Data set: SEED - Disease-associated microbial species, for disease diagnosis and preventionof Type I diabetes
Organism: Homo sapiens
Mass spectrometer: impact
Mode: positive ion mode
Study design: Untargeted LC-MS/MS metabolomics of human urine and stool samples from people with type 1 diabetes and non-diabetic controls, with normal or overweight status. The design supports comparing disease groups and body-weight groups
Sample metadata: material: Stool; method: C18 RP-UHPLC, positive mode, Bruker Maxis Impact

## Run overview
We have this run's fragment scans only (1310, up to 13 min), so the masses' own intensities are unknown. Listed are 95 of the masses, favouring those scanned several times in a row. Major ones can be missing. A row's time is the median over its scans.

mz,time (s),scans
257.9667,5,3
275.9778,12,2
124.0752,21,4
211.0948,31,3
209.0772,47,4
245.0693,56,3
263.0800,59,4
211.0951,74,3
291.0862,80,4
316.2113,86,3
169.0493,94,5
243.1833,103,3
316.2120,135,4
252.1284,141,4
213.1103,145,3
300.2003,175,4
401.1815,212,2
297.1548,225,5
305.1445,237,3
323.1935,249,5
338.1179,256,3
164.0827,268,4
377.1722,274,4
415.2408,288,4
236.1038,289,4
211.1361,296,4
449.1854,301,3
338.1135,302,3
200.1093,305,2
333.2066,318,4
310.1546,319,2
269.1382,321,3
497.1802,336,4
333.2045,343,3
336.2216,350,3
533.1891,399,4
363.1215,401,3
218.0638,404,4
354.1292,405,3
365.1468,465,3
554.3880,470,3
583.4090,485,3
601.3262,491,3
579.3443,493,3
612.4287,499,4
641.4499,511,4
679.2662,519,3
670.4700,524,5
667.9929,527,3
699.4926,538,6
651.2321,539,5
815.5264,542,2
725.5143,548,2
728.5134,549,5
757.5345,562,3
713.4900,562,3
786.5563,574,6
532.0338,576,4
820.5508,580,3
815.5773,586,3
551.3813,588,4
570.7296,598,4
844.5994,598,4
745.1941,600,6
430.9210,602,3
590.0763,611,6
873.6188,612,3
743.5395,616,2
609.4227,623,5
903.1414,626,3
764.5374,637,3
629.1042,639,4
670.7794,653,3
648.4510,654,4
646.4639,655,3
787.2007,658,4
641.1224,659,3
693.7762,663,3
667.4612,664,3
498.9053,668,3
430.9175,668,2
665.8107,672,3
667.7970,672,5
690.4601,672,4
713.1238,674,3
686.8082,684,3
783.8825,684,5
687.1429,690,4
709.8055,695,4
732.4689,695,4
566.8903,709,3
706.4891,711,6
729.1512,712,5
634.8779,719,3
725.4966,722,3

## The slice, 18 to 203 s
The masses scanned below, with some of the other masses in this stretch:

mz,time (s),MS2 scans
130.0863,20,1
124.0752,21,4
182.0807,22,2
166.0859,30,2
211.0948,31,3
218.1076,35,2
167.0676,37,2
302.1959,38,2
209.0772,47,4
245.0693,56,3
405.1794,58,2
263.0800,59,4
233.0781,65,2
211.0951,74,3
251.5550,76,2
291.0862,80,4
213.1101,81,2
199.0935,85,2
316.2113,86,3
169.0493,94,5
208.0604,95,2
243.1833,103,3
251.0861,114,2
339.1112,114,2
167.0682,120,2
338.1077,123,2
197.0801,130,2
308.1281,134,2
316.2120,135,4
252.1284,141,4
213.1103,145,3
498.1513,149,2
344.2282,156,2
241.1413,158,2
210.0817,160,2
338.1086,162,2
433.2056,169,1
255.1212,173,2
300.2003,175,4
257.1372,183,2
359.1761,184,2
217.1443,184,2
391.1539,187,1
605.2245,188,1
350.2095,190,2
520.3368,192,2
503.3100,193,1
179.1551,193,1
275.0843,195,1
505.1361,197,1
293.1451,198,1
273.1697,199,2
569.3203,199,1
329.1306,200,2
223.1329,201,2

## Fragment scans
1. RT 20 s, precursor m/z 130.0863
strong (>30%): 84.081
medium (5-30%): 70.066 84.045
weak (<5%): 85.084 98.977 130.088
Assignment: Fragment formulas: 84.081 C5H10N+, 84.045 C4H6NO+, 70.066 C4H8N+. [M+H]+ of C6H11NO2; best candidate, uncertain: Pipecolic acid, O=C(O)C1CCCCN1. Estimated probability 0.69. Class: Carboxylic acids and derivatives.
Ranked candidates for C6H11NO2 [M+H]+: 69% Pipecolic acid, O=C(O)C1CCCCN1 | 31% none of these

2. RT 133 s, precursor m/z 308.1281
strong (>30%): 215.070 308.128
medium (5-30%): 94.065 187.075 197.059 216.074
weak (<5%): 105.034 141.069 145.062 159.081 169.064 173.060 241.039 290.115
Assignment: Tentative formulas, best first: C11H22N3O5S+, score 0.10; C14H18N3O5+, score 0.09.

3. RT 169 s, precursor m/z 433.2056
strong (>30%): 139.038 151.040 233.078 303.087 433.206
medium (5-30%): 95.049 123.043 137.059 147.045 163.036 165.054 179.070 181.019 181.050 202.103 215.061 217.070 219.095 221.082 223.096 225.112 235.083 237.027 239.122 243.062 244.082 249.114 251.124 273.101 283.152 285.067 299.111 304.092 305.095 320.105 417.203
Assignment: Likely formula C18H34O10 ([M+Na]+, ion C18H34NaO10+). Another ion of the same compound would help confirm this. Estimated probability 0.75.

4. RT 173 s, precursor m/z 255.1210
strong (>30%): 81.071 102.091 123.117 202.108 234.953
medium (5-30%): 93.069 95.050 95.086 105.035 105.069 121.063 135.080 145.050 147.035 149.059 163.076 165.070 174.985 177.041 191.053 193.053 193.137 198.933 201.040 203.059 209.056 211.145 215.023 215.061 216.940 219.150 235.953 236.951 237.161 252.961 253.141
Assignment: Fragments with one fitting formula: 95.086 C7H11+, 81.071 C6H9+.

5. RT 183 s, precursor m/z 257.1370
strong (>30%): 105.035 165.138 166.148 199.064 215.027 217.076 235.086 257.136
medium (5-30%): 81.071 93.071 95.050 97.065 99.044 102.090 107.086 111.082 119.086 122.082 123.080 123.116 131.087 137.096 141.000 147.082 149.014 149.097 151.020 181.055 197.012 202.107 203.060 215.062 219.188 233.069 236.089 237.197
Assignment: Fragments with one fitting formula: 107.086 C8H11+, 93.071 C7H9+, 81.071 C6H9+.

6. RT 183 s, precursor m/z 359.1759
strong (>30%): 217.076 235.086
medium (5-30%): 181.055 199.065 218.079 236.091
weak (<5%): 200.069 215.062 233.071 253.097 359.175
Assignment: Tentative formulas, best first: C15H27N4O4S+, score 0.09.

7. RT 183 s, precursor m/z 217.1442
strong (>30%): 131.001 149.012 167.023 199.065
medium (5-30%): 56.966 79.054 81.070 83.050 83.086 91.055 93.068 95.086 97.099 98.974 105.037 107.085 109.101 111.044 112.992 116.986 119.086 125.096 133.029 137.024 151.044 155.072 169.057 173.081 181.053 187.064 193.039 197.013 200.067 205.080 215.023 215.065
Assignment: Assigned product ions: 173.081 C8H13O4+, 155.072 C8H11O3+, 79.054 C6H7+. Best ion formula, uncertain: C11H21O4+. Some main peaks are unassigned, so the spectrum may be mixed.

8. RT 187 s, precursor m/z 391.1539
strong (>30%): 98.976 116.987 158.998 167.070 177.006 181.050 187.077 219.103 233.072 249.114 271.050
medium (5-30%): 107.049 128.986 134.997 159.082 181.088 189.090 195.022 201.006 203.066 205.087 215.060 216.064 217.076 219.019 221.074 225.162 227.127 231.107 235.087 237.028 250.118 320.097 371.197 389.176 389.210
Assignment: Probably not a sample metabolite as such: calcium adduct ion, CaC15H29NO8+. Estimated probability 0.56.

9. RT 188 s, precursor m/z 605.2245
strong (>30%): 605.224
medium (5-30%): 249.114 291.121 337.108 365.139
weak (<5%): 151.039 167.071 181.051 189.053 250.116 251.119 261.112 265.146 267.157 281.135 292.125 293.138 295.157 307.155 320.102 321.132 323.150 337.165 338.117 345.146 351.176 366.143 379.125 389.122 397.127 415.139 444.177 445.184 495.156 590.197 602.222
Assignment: Tentatively Lyoniresinol 9'-glucoside, COc1cc(C2c3c(cc(OC)c(O)c3OC)CC(CO)C2COC2OC(CO)C(O)C(O)C2O)cc(OC)c1O or a related isomer (C28H38O13, [M+Na]+). Estimated probability 0.70. Class: Lignan glycosides.

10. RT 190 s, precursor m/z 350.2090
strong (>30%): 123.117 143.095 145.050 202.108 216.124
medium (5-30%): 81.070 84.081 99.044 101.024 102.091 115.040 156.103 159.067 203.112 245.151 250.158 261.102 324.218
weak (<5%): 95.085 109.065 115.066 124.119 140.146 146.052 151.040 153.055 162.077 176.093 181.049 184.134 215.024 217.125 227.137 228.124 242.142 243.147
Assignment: Tentative formulas, best first: C16H33NO5P+, score 0.36. Fragments with one fitting formula: 84.081 C5H10N+.

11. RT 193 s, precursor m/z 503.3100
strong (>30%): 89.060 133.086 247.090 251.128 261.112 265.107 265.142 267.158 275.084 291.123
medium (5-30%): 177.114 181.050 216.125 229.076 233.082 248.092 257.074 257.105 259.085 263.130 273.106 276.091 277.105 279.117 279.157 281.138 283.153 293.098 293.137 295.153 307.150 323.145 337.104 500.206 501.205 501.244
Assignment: Likely undecaethylene glycol, OCCOCCOCCOCCOCCOCCOCCOCCOCCOCCOCCO (C22H46O12, [M+H]+). Estimated probability 0.79. Class: Organooxygen compounds. A better scan would help confirm this.
Ranked candidates for C22H46O12 [M+H]+: 79% undecaethylene glycol, OCCOCCOCCOCCOCCOCCOCCOCCOCCOCCOCCO | 21% none of these

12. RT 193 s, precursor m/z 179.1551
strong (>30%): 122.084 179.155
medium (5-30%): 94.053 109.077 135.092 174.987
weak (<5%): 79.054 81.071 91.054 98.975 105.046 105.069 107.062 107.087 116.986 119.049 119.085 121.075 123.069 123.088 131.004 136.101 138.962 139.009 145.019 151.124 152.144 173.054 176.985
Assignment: Likely formula C11H18N2 ([M+H]+, ion C11H19N2+). Estimated probability 0.84.

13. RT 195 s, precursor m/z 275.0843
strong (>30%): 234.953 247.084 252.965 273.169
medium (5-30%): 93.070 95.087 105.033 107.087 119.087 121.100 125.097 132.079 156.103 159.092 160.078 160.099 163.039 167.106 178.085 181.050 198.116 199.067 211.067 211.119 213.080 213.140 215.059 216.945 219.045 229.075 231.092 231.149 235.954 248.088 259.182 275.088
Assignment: Probably not a sample metabolite as such: calcium adduct ion, CaC10H20N2O2Cl+. Estimated probability 0.61.

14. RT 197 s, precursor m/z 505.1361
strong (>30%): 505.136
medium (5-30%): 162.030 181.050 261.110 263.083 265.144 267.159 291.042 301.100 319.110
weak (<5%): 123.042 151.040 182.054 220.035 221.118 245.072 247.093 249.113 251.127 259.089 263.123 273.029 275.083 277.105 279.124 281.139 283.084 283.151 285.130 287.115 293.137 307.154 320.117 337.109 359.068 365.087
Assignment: Fragment formulas: 263.083 C21H11+, 261.110 C15H17O4+, 181.050 C9H9O4+. Best ion formula, uncertain: C24H25O12+.

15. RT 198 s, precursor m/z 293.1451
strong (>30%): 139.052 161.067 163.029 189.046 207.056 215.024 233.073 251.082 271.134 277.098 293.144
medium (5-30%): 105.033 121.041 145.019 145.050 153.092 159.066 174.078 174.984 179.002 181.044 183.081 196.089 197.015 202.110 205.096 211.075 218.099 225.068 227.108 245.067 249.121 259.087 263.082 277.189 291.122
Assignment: Probably not a sample metabolite as such: calcium adduct ion, CaC10H27N3O2S+. Estimated probability 0.58.

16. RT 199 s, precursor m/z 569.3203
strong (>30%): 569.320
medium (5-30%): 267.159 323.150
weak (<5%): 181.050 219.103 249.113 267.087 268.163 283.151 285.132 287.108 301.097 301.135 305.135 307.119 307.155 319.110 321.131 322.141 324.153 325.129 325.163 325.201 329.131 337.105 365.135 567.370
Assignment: Ion formula C24H50NaO13+; adduct and structure open. Another ion of the same compound would help confirm this.

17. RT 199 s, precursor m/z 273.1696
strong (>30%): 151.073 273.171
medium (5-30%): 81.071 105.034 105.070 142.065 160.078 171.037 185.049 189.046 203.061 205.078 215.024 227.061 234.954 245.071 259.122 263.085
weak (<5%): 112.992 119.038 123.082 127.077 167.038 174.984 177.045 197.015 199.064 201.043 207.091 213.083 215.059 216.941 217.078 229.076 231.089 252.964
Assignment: Fragments with one fitting formula: 123.082 C8H11O+, 81.071 C6H9+.

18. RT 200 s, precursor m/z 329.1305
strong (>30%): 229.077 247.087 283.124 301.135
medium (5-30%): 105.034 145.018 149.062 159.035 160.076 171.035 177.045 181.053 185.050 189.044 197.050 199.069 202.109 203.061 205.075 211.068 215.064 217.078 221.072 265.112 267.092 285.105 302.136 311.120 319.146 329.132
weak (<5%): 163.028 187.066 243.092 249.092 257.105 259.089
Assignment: Tentative formulas, best first: C18H18FN2O3+, score 0.68. The first would be C18H17FN2O3 as [M+H]+. Under C18H18FN2O3+: assigned ions: 301.135 C17H18FN2O2+, 283.124 C17H16FN2O+, 265.112 C17H14FN2+, 211.068 C13H8FN2+, 203.061 C11H8FN2O+, 185.050 C11H6FN2+. Neutral losses: CO to 301.135, CH2O2 to 283.124.

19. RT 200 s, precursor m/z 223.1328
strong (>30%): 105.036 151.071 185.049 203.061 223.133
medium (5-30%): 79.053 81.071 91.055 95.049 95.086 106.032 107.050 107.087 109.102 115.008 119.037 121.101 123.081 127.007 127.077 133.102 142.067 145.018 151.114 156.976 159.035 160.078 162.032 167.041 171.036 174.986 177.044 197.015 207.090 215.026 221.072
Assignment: Best ion formula, uncertain: C13H19O3+. A better scan would help confirm this. Some main peaks are unassigned, so the spectrum may be mixed.

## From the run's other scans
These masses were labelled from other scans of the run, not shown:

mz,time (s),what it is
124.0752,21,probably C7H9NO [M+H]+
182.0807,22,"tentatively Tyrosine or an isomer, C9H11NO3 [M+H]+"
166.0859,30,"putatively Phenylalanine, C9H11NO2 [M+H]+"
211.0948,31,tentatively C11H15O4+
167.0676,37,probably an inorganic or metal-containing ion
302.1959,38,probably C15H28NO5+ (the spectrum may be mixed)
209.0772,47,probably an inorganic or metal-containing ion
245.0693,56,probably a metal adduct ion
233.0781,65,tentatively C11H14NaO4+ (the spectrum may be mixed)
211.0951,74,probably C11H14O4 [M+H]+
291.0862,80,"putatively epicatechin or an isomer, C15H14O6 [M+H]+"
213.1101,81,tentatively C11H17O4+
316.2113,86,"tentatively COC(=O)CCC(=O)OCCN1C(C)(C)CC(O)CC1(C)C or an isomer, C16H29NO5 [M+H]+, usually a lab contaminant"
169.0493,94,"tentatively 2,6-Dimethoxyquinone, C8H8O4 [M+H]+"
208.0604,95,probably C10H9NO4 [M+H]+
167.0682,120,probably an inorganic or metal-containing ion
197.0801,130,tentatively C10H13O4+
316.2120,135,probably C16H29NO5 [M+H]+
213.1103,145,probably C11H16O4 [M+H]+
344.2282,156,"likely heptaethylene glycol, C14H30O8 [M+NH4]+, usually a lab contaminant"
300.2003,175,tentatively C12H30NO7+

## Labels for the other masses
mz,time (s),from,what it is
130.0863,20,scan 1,"tentatively Pipecolic acid, C6H11NO2 [M+H]+"
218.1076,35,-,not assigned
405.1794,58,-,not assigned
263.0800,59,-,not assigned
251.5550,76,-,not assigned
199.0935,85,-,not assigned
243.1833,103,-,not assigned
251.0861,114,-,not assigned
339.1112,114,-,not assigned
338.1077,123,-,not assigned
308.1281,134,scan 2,not assigned
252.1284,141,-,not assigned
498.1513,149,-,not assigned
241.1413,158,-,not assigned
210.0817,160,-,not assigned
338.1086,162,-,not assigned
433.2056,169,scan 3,probably C18H34O10 [M+Na]+
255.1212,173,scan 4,not assigned
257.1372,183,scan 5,not assigned
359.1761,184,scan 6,not assigned
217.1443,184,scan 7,tentatively C11H21O4+ (the spectrum may be mixed)
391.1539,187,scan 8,probably a calcium adduct ion
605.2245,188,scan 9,"tentatively Lyoniresinol 9'-glucoside or an isomer, C28H38O13 [M+Na]+"
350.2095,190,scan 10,not assigned
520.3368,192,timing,"probably [M+NH4]+ of the molecule that gives 503.3100 (likely undecaethylene glycol), usually a lab contaminant"
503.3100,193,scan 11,"likely undecaethylene glycol, C22H46O12 [M+H]+, usually a lab contaminant"
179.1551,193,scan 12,probably C11H18N2 [M+H]+
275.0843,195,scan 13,probably a calcium adduct ion
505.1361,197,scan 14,tentatively C24H25O12+
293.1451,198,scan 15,probably a calcium adduct ion
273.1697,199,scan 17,not assigned
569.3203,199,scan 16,probably C24H50NaO13+
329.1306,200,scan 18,not assigned
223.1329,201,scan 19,tentatively C13H19O3+ (the spectrum may be mixed)

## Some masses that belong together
- At 193 s, 2 masses probably come from one molecule, likely undecaethylene glycol (C22H46O12), usually a lab contaminant: 503.3100 [M+H]+ and 520.3368 [M+NH4]+.